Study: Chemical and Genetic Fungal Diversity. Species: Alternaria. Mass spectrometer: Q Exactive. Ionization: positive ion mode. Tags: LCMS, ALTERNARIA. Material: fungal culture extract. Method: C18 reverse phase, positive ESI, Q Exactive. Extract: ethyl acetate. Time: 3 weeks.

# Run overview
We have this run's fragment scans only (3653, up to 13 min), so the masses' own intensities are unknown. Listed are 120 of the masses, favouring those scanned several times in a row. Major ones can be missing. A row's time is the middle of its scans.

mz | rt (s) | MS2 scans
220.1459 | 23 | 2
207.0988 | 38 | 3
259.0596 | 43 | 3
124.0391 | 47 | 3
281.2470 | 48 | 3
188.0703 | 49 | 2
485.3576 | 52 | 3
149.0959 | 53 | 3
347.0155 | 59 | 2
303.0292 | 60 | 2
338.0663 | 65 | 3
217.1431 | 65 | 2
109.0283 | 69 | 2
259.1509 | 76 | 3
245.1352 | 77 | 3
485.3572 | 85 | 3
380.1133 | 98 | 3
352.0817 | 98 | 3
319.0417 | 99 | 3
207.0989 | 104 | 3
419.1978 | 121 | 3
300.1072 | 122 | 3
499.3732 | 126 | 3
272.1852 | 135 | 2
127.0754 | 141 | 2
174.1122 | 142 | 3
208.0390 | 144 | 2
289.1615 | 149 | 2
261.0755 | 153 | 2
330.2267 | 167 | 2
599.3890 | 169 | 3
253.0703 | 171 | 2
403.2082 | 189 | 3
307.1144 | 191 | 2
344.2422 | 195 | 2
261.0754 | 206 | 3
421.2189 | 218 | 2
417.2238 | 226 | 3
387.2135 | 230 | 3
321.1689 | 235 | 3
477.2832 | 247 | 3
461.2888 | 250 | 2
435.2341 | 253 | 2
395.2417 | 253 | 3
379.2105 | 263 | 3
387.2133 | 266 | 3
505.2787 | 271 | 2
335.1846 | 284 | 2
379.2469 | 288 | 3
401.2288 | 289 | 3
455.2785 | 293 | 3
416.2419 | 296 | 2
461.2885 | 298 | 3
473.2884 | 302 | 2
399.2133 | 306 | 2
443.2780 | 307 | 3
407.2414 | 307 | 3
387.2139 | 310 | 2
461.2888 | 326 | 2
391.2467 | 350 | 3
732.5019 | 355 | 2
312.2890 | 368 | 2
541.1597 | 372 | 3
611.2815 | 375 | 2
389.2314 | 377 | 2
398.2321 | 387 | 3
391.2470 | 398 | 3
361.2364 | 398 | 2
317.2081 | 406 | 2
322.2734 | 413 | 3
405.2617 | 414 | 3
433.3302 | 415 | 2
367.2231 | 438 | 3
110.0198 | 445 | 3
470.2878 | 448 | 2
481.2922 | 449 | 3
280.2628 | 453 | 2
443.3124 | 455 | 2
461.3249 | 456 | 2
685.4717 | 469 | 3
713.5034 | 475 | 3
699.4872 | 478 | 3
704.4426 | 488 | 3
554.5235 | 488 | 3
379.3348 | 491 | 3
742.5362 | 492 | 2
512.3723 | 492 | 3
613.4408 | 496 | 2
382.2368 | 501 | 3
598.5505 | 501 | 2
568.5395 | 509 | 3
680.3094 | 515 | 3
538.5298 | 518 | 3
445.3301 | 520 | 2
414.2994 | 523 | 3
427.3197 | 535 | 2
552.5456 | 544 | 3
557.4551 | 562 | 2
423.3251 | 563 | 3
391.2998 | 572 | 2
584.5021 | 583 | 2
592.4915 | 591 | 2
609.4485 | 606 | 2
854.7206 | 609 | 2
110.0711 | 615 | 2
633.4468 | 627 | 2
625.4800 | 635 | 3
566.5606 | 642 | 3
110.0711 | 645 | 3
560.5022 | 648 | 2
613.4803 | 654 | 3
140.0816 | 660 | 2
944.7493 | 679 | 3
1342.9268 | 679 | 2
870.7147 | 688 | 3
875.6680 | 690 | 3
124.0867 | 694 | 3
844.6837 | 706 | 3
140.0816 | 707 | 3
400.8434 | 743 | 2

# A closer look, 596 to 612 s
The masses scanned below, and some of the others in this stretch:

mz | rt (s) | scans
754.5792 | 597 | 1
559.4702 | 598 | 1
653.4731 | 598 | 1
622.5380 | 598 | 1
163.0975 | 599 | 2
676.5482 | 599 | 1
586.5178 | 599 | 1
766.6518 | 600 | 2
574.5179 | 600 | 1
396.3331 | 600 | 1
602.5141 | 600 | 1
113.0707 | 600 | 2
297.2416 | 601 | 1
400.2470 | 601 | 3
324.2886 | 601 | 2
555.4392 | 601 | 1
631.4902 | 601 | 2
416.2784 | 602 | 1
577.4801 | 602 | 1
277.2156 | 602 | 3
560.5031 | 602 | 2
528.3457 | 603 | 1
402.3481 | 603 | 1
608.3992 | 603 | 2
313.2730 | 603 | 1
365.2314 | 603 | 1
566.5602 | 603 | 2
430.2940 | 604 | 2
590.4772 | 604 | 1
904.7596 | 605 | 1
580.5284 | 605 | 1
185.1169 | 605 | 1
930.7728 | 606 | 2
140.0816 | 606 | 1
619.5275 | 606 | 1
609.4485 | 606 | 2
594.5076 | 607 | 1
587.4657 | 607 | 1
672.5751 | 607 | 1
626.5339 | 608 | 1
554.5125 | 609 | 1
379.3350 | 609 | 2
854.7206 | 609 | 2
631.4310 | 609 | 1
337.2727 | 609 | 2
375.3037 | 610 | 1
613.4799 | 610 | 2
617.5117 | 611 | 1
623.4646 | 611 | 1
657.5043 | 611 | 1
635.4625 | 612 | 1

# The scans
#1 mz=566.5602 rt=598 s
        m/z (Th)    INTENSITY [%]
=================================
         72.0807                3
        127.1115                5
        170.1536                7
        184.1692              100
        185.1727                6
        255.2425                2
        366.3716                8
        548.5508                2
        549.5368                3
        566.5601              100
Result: Ion C35H72N3O2+, likely [M+H]+ of C35H71N3O2; structure open. (p = 0.88). Class: Fatty Acyls.
Chance of each structure for C35H71N3O2 [M+H]+: CCCCCCCCCCCCCCCCCCCC(=O)NCCCCNCCCNC(=O)CCCCCCC (in silico) 0.14 | other 0.86
Peak assignments: m/z 566.5601 precursor | m/z 366.3716 C24H48NO+ | m/z 184.1692 C11H22NO+ | m/z 170.1536 C10H20NO+ | m/z 127.1115 C8H15O+

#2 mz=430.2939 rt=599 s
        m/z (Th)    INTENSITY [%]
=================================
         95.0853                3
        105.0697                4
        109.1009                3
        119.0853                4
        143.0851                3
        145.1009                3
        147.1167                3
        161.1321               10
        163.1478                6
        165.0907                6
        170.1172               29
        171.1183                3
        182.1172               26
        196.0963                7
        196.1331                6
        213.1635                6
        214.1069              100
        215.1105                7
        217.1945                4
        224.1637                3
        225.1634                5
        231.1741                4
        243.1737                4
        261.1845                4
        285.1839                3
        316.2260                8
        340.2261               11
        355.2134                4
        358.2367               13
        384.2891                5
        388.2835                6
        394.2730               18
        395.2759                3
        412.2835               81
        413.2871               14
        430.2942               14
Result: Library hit: CCC(C)c1c(O)c(C(=O)C2C3C(C)CC(C)CC3C=CC2C2(C)OC2C)c(O)n1C; C26H39NO4; [M+H]+.
Peak assignments: m/z 430.2942 precursor | m/z 412.2835 C26H38NO3+ (loss of H2O) | m/z 394.2730 C26H36NO2+ (loss of 2 H2O) | m/z 388.2835 C24H38NO3+ (loss of C2H2O) | m/z 384.2891 C25H38NO2+ (loss of CH2O2) | m/z 358.2367 C22H32NO3+ (loss of C4H8O) | m/z 340.2261 C22H30NO2+ (loss of C4H10O2) | m/z 316.2260 C20H30NO2+ | m/z 285.1839 C19H25O2+ | m/z 261.1845 C17H25O2+ | m/z 243.1737 C17H23O+ | m/z 231.1741 C16H23O+ | m/z 225.1634 C17H21+ | m/z 224.1637 C13H22NO2+ | m/z 217.1945 C16H25+ | m/z 214.1069 C10H16NO4+ | m/z 213.1635 C16H21+ | m/z 196.1331 C11H18NO2+ | m/z 196.0963 C10H14NO3+ | m/z 182.1172 C10H16NO2+ | m/z 170.1172 C9H16NO2+ | m/z 163.1478 C12H19+ | m/z 161.1321 C12H17+ | m/z 147.1167 C11H15+ | m/z 145.1009 C11H13+ | m/z 143.0851 C11H11+ | m/z 119.0853 C9H11+ | m/z 109.1009 C8H13+ | m/z 105.0697 C8H9+ | m/z 95.0853 C7H11+

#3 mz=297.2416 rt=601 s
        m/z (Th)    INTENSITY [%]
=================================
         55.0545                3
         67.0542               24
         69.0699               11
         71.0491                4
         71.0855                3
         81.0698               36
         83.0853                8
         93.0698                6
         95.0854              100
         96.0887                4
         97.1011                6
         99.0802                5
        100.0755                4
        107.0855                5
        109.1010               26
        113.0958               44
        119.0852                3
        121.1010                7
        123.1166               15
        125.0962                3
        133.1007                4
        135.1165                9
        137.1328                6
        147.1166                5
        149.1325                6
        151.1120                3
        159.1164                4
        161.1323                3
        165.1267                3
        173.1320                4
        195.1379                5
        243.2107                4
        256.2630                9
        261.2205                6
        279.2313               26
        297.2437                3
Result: Ion formula C18H33O3+; adduct and structure open. (p = 1.00).
Peak assignments: m/z 297.2437 precursor | m/z 279.2313 C18H31O2+ (loss of H2O) | m/z 261.2205 C18H29O+ (loss of 2 H2O) | m/z 243.2107 C18H27+ (loss of 3 H2O) | m/z 195.1379 C12H19O2+ | m/z 149.1325 C11H17+ | m/z 147.1166 C11H15+ | m/z 137.1328 C10H17+ | m/z 135.1165 C10H15+ | m/z 123.1166 C9H15+ | m/z 113.0958 C7H13O+ | m/z 109.1010 C8H13+ | m/z 107.0855 C8H11+ | m/z 99.0802 C6H11O+ | m/z 97.1011 C7H13+ | m/z 95.0854 C7H11+ | m/z 93.0698 C7H9+ | m/z 83.0853 C6H11+ | m/z 81.0698 C6H9+ | m/z 71.0491 C4H7O+ | m/z 69.0699 C5H9+ | m/z 67.0542 C5H7+

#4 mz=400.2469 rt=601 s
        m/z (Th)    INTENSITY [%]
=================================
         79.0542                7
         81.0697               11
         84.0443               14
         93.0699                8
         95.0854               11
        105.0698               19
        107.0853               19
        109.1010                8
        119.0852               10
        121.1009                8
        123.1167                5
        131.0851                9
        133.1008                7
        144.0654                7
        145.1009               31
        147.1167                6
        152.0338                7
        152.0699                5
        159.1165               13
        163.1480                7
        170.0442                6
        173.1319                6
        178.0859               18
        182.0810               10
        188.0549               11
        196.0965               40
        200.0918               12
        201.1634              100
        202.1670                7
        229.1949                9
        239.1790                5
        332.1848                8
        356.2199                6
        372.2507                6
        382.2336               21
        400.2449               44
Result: Tentative: Altersetin (C24H33NO4, [M+H]+), CC=CC=CC1C=CC2CC(C)CCC2C1(C)C(O)=C1C(=O)C(C(C)O)N=C1O, or a close isomer. Alternative with the same formula: CC=CC=CC1C=CC2CC(C)CCC2C1(C)C(=O)c1c(O)[nH]c(C(C)O)c1O.
Peak assignments: m/z 400.2449 precursor | m/z 332.1848 C19H26NO4+ (loss of C5H8) | m/z 201.1634 C15H21+ | m/z 196.0965 C10H14NO3+ | m/z 182.0810 C9H12NO3+ | m/z 178.0859 C10H12NO2+ | m/z 173.1319 C13H17+ | m/z 170.0442 C7H8NO4+ | m/z 163.1480 C12H19+ | m/z 159.1165 C12H15+ | m/z 152.0699 C8H10NO2+ | m/z 152.0338 C7H6NO3+ | m/z 147.1167 C11H15+ | m/z 145.1009 C11H13+ | m/z 133.1008 C10H13+ | m/z 131.0851 C10H11+ | m/z 119.0852 C9H11+ | m/z 109.1010 C8H13+ | m/z 107.0853 C8H11+ | m/z 105.0698 C8H9+ | m/z 95.0854 C7H11+ | m/z 93.0699 C7H9+ | m/z 84.0443 C4H6NO+ | m/z 81.0697 C6H9+ | m/z 79.0542 C6H7+

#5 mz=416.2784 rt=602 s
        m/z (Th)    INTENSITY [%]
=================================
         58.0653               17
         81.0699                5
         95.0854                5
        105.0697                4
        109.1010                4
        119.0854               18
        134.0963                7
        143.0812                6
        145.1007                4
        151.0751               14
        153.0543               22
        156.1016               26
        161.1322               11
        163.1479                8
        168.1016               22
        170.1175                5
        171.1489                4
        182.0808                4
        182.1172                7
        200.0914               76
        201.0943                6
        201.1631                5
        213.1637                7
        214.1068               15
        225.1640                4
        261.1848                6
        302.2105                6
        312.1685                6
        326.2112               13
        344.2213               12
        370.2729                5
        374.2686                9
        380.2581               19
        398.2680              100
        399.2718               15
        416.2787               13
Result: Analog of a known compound (CCC(C)c1c(O)c(C(=O)C2C3C(C)CC(C)CC3C=CC2C2(C)OC2C)c(O)n1C); mass difference -14.0157, -CH2. (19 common, 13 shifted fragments) Ion C25H38NO4+, neutral C25H37NO4. The formula is firmer than the structure.
Peak assignments: m/z 416.2787 precursor | m/z 398.2680 C25H36NO3+ (loss of H2O) | m/z 380.2581 C25H34NO2+ (loss of 2 H2O) | m/z 374.2686 C23H36NO3+ (loss of C2H2O) | m/z 370.2729 C24H36NO2+ (loss of CH2O2) | m/z 344.2213 C21H30NO3+ (loss of C4H8O) | m/z 326.2112 C21H28NO2+ (loss of C4H10O2) | m/z 302.2105 C19H28NO2+ | m/z 261.1848 C17H25O2+ | m/z 225.1640 C17H21+ | m/z 214.1068 C10H16NO4+ | m/z 213.1637 C16H21+ | m/z 201.1631 C15H21+ | m/z 200.0914 C9H14NO4+ | m/z 182.1172 C10H16NO2+ | m/z 182.0808 C9H12NO3+ | m/z 170.1175 C9H16NO2+ | m/z 168.1016 C9H14NO2+ | m/z 163.1479 C12H19+ | m/z 161.1322 C12H17+ | m/z 156.1016 C8H14NO2+ | m/z 145.1007 C11H13+ | m/z 119.0854 C9H11+ | m/z 109.1010 C8H13+ | m/z 105.0697 C8H9+ | m/z 95.0854 C7H11+ | m/z 81.0699 C6H9+

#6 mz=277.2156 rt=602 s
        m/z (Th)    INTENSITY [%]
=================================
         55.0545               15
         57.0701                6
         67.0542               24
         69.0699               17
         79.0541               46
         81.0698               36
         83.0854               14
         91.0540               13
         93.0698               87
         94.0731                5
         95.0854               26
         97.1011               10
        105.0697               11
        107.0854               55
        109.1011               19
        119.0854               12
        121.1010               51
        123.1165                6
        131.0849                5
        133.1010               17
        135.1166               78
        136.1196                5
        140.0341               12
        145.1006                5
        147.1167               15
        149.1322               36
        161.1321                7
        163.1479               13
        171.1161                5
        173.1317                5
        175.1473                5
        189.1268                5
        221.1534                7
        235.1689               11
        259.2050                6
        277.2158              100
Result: Ion formula C18H29O2+; adduct and structure open. (p = 1.00).
Peak assignments: m/z 277.2158 precursor | m/z 259.2050 C18H27O+ (loss of H2O) | m/z 235.1689 C15H23O2+ (loss of C3H6) | m/z 221.1534 C14H21O2+ (loss of C4H8) | m/z 189.1268 C13H17O+ (loss of C5H12O) | m/z 175.1473 C13H19+ | m/z 173.1317 C13H17+ | m/z 163.1479 C12H19+ | m/z 161.1321 C12H17+ | m/z 149.1322 C11H17+ | m/z 147.1167 C11H15+ | m/z 145.1006 C11H13+ | m/z 135.1166 C10H15+ | m/z 133.1010 C10H13+ | m/z 131.0849 C10H11+ | m/z 123.1165 C9H15+ | m/z 119.0854 C9H11+ | m/z 109.1011 C8H13+ | m/z 107.0854 C8H11+ | m/z 105.0697 C8H9+ | m/z 97.1011 C7H13+ | m/z 95.0854 C7H11+ | m/z 93.0698 C7H9+ | m/z 91.0540 C7H7+ | m/z 83.0854 C6H11+ | m/z 81.0698 C6H9+ | m/z 79.0541 C6H7+ | m/z 69.0699 C5H9+ | m/z 67.0542 C5H7+ | m/z 57.0701 C4H9+ | m/z 55.0545 C4H7+

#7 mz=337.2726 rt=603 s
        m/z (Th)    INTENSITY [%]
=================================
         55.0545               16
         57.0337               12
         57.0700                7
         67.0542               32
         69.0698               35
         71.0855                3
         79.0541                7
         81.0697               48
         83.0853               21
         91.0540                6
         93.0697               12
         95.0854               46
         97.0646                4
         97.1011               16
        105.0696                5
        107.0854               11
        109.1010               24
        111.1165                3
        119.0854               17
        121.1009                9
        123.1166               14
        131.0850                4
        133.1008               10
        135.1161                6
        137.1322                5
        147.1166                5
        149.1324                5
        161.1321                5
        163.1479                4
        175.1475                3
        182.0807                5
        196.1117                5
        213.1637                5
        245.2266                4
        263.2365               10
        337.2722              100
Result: Ion formula C21H37O3+; adduct and structure open. (p = 1.00).
Peak assignments: m/z 337.2722 precursor | m/z 263.2365 C18H31O+ (loss of C3H6O2) | m/z 245.2266 C18H29+ (loss of C3H8O3) | m/z 175.1475 C13H19+ | m/z 163.1479 C12H19+ | m/z 161.1321 C12H17+ | m/z 149.1324 C11H17+ | m/z 147.1166 C11H15+ | m/z 137.1322 C10H17+ | m/z 135.1161 C10H15+ | m/z 133.1008 C10H13+ | m/z 131.0850 C10H11+ | m/z 123.1166 C9H15+ | m/z 119.0854 C9H11+ | m/z 111.1165 C8H15+ | m/z 109.1010 C8H13+ | m/z 107.0854 C8H11+ | m/z 105.0696 C8H9+ | m/z 97.1011 C7H13+ | m/z 97.0646 C6H9O+ | m/z 95.0854 C7H11+ | m/z 93.0697 C7H9+ | m/z 91.0540 C7H7+ | m/z 83.0853 C6H11+ | m/z 81.0697 C6H9+ | m/z 79.0541 C6H7+ | m/z 71.0855 C5H11+ | m/z 69.0698 C5H9+ | m/z 67.0542 C5H7+ | m/z 57.0700 C4H9+ | m/z 57.0337 C3H5O+ | m/z 55.0545 C4H7+

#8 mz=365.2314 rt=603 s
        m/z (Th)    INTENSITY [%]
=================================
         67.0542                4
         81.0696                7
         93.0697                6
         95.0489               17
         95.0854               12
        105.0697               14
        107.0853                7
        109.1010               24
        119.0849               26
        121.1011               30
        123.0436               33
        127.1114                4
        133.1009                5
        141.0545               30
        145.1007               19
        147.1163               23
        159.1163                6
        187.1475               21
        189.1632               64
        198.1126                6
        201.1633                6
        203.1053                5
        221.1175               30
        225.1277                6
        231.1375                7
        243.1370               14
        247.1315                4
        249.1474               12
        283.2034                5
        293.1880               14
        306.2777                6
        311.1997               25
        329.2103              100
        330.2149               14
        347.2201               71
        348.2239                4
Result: Ion formula C21H33O5+; adduct and structure open. (p = 1.00).
Peak assignments: m/z 347.2201 C21H31O4+ (loss of H2O) | m/z 329.2103 C21H29O3+ (loss of 2 H2O) | m/z 311.1997 C21H27O2+ (loss of 3 H2O) | m/z 249.1474 C15H21O3+ | m/z 247.1315 C15H19O3+ | m/z 231.1375 C15H19O2+ | m/z 221.1175 C13H17O3+ | m/z 203.1053 C13H15O2+ | m/z 201.1633 C15H21+ | m/z 189.1632 C14H21+ | m/z 187.1475 C14H19+ | m/z 159.1163 C12H15+ | m/z 147.1163 C11H15+ | m/z 145.1007 C11H13+ | m/z 141.0545 C7H9O3+ | m/z 133.1009 C10H13+ | m/z 127.1114 C8H15O+ | m/z 123.0436 C7H7O2+ | m/z 119.0849 C9H11+ | m/z 109.1010 C8H13+ | m/z 107.0853 C8H11+ | m/z 105.0697 C8H9+ | m/z 95.0854 C7H11+ | m/z 95.0489 C6H7O+ | m/z 93.0697 C7H9+ | m/z 81.0696 C6H9+ | m/z 67.0542 C5H7+

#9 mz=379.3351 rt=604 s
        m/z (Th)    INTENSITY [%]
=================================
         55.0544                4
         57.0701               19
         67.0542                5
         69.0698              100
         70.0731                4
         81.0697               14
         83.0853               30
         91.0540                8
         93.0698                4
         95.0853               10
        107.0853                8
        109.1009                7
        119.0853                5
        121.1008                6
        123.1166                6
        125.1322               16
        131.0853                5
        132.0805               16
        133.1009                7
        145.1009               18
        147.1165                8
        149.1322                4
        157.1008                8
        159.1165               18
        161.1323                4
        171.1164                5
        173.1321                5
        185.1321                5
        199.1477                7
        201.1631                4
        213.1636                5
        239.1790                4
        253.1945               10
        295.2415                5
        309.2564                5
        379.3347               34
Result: Ion formula C28H43+; adduct and structure open. (p = 1.00). Class: Steroids and steroid derivatives.
Chance of each structure: Ergosterol, CC(C)C(C)C=CC(C)C1CCC2C3=CC=C4CC(O)CCC4(C)C3CCC21C as [M+H-H2O]+ 0.26 | CC(C)C(C)C=CC(C)C1CCC2C3C(O)C=C4CC(O)CCC4(C)C3CCC12C as [M+H-2H2O]+ 0.08 | CC1=C(C=CC2=CCCC3(C)C2CCC3C(C)C=CC(C)C(C)C)CC(O)CC1 as [M+H-H2O]+ 0.04 | ergosta-7,22-diene-3beta,6beta-diol, CC(C)C(C)C=CC(C)C1CCC2C3=CC(O)C4CC(O)CCC4(C)C3CCC21C as [M+H-2H2O]+ 0.03 | other 0.59
Peak assignments: m/z 379.3347 precursor | m/z 309.2564 C23H33+ (loss of C5H10) | m/z 295.2415 C22H31+ (loss of C6H12) | m/z 253.1945 C19H25+ | m/z 213.1636 C16H21+ | m/z 199.1477 C15H19+ | m/z 185.1321 C14H17+ | m/z 173.1321 C13H17+ | m/z 171.1164 C13H15+ | m/z 161.1323 C12H17+ | m/z 159.1165 C12H15+ | m/z 157.1008 C12H13+ | m/z 149.1322 C11H17+ | m/z 147.1165 C11H15+ | m/z 145.1009 C11H13+ | m/z 133.1009 C10H13+ | m/z 131.0853 C10H11+ | m/z 125.1322 C9H17+ | m/z 123.1166 C9H15+ | m/z 119.0853 C9H11+ | m/z 109.1009 C8H13+ | m/z 107.0853 C8H11+ | m/z 95.0853 C7H11+ | m/z 91.0540 C7H7+ | m/z 83.0853 C6H11+ | m/z 81.0697 C6H9+ | m/z 69.0698 C5H9+ | m/z 67.0542 C5H7+ | m/z 57.0701 C4H9+ | m/z 55.0544 C4H7+

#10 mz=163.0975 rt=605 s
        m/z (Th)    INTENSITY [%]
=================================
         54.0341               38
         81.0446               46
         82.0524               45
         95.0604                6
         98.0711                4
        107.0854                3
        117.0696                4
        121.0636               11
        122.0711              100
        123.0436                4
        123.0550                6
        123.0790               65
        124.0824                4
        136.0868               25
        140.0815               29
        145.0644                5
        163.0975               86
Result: Ion formula C8H11N4+; adduct and structure open. (p = 1.00).
Peak assignments: m/z 163.0975 precursor | m/z 136.0868 C7H10N3+ (loss of HCN) | m/z 123.0790 C6H9N3+• | m/z 122.0711 C6H8N3+ (loss of C2H3N) | m/z 121.0636 C6H7N3+• | m/z 95.0604 C5H7N2+ (loss of C3H4N2) | m/z 81.0446 C4H5N2+ (loss of C4H6N2) | m/z 54.0341 C3H4N+

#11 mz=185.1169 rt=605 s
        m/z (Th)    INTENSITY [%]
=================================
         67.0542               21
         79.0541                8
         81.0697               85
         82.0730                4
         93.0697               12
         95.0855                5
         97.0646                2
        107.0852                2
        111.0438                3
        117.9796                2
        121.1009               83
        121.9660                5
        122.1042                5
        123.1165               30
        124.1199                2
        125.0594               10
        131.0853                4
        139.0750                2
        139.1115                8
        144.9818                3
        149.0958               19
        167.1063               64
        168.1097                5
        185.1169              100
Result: Ion C10H17O3+, likely [M+H]+ of C10H16O3; structure open. (p = 0.94).
Peak assignments: m/z 185.1169 precursor | m/z 167.1063 C10H15O2+ (loss of H2O) | m/z 149.0958 C10H13O+ (loss of 2 H2O) | m/z 139.1115 C9H15O+ (loss of CH2O2) | m/z 131.0853 C10H11+ (loss of 3 H2O) | m/z 125.0594 C7H9O2+ (loss of C3H8O) | m/z 123.1165 C9H15+ (loss of CH2O3) | m/z 95.0855 C7H11+ (loss of C3H6O3) | m/z 93.0697 C7H9+ (loss of C3H8O3) | m/z 81.0697 C6H9+ | m/z 79.0541 C6H7+ | m/z 67.0542 C5H7+

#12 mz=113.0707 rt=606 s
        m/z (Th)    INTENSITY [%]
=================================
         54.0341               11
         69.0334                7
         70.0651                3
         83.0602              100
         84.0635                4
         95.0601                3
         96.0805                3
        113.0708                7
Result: Ion formula C5H9N2O+; adduct and structure open. (p = 1.00).
Chance of each structure for C5H8N2O [M+H]+: 2H-pyrimidin-1-ylmethanol, OCN1C=CC=NC1 0.24 | N#CCCN1COC1 (in silico) 0.03 | other 0.73
Peak assignments: m/z 113.0708 precursor | m/z 83.0602 C4H7N2+ (loss of CH2O) | m/z 69.0334 C4H5O+ (loss of CH4N2) | m/z 54.0341 C3H4N+ (loss of C2H5NO)

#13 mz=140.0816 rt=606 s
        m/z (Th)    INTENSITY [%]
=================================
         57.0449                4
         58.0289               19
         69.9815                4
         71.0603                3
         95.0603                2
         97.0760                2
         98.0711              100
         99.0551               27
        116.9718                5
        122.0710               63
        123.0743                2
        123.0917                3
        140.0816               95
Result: Ion formula C6H10N3O+; adduct and structure open. (p = 0.99).
Peak assignments: m/z 140.0816 precursor | m/z 122.0710 C6H8N3+ (loss of H2O) | m/z 99.0551 C4H7N2O+ (loss of C2H3N) | m/z 98.0711 C4H8N3+ (loss of C2H2O) | m/z 58.0289 C2H4NO+ (loss of C4H6N2)

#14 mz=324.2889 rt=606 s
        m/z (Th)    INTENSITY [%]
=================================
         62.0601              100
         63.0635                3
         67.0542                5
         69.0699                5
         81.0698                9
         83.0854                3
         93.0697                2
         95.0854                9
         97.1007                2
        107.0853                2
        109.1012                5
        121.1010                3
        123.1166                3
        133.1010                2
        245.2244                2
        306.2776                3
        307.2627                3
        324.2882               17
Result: [M+H]+ of NAE 18:2, C20H37NO2. (p = 0.98).
Peak assignments: m/z 324.2882 precursor | m/z 109.1012 C8H13+ | m/z 95.0854 C7H11+ | m/z 81.0698 C6H9+ | m/z 69.0699 C5H9+ | m/z 67.0542 C5H7+ | m/z 62.0601 C2H8NO+

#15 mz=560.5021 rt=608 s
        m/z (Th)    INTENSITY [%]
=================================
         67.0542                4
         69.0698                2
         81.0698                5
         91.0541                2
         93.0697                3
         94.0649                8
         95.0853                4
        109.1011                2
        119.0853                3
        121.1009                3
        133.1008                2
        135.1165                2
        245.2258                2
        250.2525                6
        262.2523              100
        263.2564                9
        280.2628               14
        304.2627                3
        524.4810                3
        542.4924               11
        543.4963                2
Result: Ion C36H66NO3+, likely [M+H]+ of C36H65NO3; structure open. (p = 0.94). Class: Sphingolipids.
Peak assignments: m/z 542.4924 C36H64NO2+ (loss of H2O) | m/z 280.2628 C18H34NO+ | m/z 262.2523 C18H32N+ | m/z 250.2525 C17H32N+ | m/z 95.0853 C7H11+ | m/z 94.0649 C6H8N+ | m/z 81.0698 C6H9+

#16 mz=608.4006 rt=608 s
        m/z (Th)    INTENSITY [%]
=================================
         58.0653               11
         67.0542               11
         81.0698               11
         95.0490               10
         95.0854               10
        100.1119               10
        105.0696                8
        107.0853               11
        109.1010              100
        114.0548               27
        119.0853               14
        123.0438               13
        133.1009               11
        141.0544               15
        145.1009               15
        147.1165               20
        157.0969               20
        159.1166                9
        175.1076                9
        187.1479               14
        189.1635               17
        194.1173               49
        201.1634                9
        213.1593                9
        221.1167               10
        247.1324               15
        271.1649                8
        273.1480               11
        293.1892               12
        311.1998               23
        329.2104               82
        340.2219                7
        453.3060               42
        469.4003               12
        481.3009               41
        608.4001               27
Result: Ion C31H54N5O7+, likely [M+H]+ of C31H53N5O7; structure open. (p = 1.00).
Peak assignments: m/z 608.4001 precursor | m/z 481.3009 C24H41N4O6+ | m/z 453.3060 C23H41N4O5+ | m/z 340.2219 C17H30N3O4+ | m/z 329.2104 C21H29O3+ | m/z 311.1998 C21H27O2+ | m/z 293.1892 C21H25O+ | m/z 273.1480 C17H21O3+ | m/z 271.1649 C13H23N2O4+ | m/z 247.1324 C15H19O3+ | m/z 221.1167 C13H17O3+ | m/z 213.1593 C11H21N2O2+ | m/z 201.1634 C15H21+ | m/z 194.1173 C11H16NO2+ | m/z 189.1635 C14H21+ | m/z 187.1479 C14H19+ | m/z 175.1076 C7H15N2O3+ | m/z 159.1166 C12H15+ | m/z 157.0969 C7H13N2O2+ | m/z 147.1165 C11H15+ | m/z 145.1009 C11H13+ | m/z 141.0544 C7H9O3+ | m/z 133.1009 C10H13+ | m/z 123.0438 C7H7O2+ | m/z 119.0853 C9H11+ | m/z 114.0548 C5H8NO2+ | m/z 109.1010 C8H13+ | m/z 107.0853 C8H11+ | m/z 105.0696 C8H9+ | m/z 100.1119 C6H14N+ | m/z 95.0854 C7H11+ | m/z 95.0490 C6H7O+ | m/z 81.0698 C6H9+ | m/z 67.0542 C5H7+ | m/z 58.0653 C3H8N+

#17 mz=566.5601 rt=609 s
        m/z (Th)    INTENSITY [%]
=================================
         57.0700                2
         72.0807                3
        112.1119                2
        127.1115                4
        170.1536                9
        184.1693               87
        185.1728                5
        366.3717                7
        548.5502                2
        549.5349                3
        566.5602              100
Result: Ion C35H72N3O2+, likely [M+H]+ of C35H71N3O2; structure open. (p = 0.88). Class: Fatty Acyls.
Chance of each structure for C35H71N3O2 [M+H]+: CCCCCCCCCCCCCCCCCCCC(=O)NCCCCNCCCNC(=O)CCCCCCC (in silico) 0.14 | other 0.86
Peak assignments: m/z 566.5602 precursor | m/z 366.3717 C24H48NO+ | m/z 184.1693 C11H22NO+ | m/z 170.1536 C10H20NO+ | m/z 127.1115 C8H15O+

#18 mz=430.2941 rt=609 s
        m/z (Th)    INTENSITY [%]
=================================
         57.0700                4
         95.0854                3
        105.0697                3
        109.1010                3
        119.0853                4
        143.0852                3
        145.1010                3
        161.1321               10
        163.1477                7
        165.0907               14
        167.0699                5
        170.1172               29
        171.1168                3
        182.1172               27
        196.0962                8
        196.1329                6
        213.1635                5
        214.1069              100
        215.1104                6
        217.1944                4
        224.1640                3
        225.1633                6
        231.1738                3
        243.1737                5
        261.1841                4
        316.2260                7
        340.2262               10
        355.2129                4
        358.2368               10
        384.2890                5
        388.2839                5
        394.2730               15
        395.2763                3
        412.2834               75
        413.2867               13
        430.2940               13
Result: [M+H]+ of C26H39NO4; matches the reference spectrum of CCC(C)c1c(O)c(C(=O)C2C3C(C)CC(C)CC3C=CC2C2(C)OC2C)c(O)n1C.
Peak assignments: m/z 430.2940 precursor | m/z 412.2834 C26H38NO3+ (loss of H2O) | m/z 394.2730 C26H36NO2+ (loss of 2 H2O) | m/z 388.2839 C24H38NO3+ (loss of C2H2O) | m/z 384.2890 C25H38NO2+ (loss of CH2O2) | m/z 358.2368 C22H32NO3+ (loss of C4H8O) | m/z 340.2262 C22H30NO2+ (loss of C4H10O2) | m/z 316.2260 C20H30NO2+ | m/z 261.1841 C17H25O2+ | m/z 243.1737 C17H23O+ | m/z 231.1738 C16H23O+ | m/z 225.1633 C17H21+ | m/z 224.1640 C13H22NO2+ | m/z 217.1944 C16H25+ | m/z 214.1069 C10H16NO4+ | m/z 213.1635 C16H21+ | m/z 196.1329 C11H18NO2+ | m/z 196.0962 C10H14NO3+ | m/z 182.1172 C10H16NO2+ | m/z 171.1168 C13H15+ | m/z 170.1172 C9H16NO2+ | m/z 163.1477 C12H19+ | m/z 161.1321 C12H17+ | m/z 145.1010 C11H13+ | m/z 143.0852 C11H11+ | m/z 119.0853 C9H11+ | m/z 109.1010 C8H13+ | m/z 105.0697 C8H9+ | m/z 95.0854 C7H11+ | m/z 57.0700 C4H9+

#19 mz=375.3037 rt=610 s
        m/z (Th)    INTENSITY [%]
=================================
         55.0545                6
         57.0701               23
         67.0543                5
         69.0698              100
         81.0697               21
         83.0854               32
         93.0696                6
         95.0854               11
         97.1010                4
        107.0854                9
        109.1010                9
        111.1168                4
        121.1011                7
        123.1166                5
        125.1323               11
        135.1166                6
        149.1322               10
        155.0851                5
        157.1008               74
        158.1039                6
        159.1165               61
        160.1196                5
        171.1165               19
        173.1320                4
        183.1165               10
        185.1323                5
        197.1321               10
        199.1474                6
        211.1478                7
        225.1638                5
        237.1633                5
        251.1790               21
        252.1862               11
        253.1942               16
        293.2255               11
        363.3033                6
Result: Ion formula C28H39+; adduct and structure open. (p = 0.97).
Peak assignments: m/z 293.2255 C22H29+ (loss of C6H10) | m/z 253.1942 C19H25+ | m/z 252.1862 C19H24+• | m/z 251.1790 C19H23+ | m/z 237.1633 C18H21+ | m/z 225.1638 C17H21+ | m/z 211.1478 C16H19+ | m/z 199.1474 C15H19+ | m/z 197.1321 C15H17+ | m/z 185.1323 C14H17+ | m/z 183.1165 C14H15+ | m/z 173.1320 C13H17+ | m/z 171.1165 C13H15+ | m/z 159.1165 C12H15+ | m/z 157.1008 C12H13+ | m/z 155.0851 C12H11+ | m/z 149.1322 C11H17+ | m/z 135.1166 C10H15+ | m/z 125.1323 C9H17+ | m/z 123.1166 C9H15+ | m/z 109.1010 C8H13+ | m/z 107.0854 C8H11+ | m/z 97.1010 C7H13+ | m/z 95.0854 C7H11+ | m/z 93.0696 C7H9+ | m/z 83.0854 C6H11+ | m/z 81.0697 C6H9+ | m/z 69.0698 C5H9+ | m/z 67.0543 C5H7+ | m/z 57.0701 C4H9+ | m/z 55.0545 C4H7+

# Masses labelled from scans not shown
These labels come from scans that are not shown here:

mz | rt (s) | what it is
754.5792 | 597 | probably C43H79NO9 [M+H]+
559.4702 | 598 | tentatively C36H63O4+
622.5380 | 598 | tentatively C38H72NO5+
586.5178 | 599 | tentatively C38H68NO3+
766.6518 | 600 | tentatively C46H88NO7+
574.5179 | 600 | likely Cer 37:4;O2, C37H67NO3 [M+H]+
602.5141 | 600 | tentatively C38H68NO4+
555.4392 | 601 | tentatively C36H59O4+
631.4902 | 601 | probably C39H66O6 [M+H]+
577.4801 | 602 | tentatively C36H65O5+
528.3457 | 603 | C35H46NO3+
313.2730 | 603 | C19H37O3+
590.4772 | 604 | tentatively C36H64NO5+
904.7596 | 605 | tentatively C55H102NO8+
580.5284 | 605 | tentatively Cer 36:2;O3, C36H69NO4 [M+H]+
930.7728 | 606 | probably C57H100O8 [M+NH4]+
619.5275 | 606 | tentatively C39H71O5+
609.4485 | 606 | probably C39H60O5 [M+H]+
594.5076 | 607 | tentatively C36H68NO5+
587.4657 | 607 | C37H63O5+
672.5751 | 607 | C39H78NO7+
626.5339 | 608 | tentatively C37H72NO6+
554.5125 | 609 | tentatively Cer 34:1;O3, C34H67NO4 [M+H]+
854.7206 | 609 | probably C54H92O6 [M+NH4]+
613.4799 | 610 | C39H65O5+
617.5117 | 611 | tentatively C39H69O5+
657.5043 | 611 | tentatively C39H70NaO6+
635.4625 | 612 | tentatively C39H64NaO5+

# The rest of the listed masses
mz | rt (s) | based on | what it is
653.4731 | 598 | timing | probably [M+Na]+ of the molecule that gives 631.4902 (C39H66O6)
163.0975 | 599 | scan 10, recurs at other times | C8H11N4+ (perhaps background, or a peak's tail)
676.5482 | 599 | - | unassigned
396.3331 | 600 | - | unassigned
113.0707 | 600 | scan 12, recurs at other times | C5H9N2O+ (perhaps background, or a peak's tail)
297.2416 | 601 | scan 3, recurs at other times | C18H33O3+ (perhaps background, or a peak's tail)
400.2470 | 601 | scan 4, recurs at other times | tentatively Altersetin or an isomer, C24H33NO4 [M+H]+ (perhaps background, or a peak's tail)
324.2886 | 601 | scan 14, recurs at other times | NAE 18:2, C20H37NO2 [M+H]+ (perhaps background, or a peak's tail)
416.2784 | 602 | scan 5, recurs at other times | C25H38NO4+ (perhaps background, or a peak's tail)
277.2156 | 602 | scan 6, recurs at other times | C18H29O2+ (perhaps background, or a peak's tail)
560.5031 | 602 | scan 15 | probably C36H65NO3 [M+H]+
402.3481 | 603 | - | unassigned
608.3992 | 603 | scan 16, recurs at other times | probably C31H53N5O7 [M+H]+ (perhaps background, or a peak's tail)
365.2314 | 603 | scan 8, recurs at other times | C21H33O5+ (perhaps background, or a peak's tail)
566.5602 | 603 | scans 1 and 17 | probably C35H71N3O2 [M+H]+
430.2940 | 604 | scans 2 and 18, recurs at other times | putatively CCC(C)c1c(O)c(C(=O)C2C3C(C)CC(C)CC3C=CC2C2(C)OC2C)c(O)n1C, C26H39NO4 [M+H]+ (perhaps background, or a peak's tail)
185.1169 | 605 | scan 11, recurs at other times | probably C10H16O3 [M+H]+ (perhaps background, or a peak's tail)
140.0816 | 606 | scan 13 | C6H10N3O+
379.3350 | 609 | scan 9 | C28H43+
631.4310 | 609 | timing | probably [M+Na]+ of the molecule that gives 609.4485 (C39H60O5)
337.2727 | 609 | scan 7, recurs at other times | C21H37O3+ (perhaps background, or a peak's tail)
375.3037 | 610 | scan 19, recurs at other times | C28H39+ (perhaps background, or a peak's tail)
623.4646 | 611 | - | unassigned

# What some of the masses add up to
- At 601 s, 2 masses probably come from one molecule, C39H66O6: 631.4902 [M+H]+ and 653.4731 [M+Na]+.
- At 606 s, 2 masses probably come from one molecule, C39H60O5: 609.4485 [M+H]+ and 631.4310 [M+Na]+.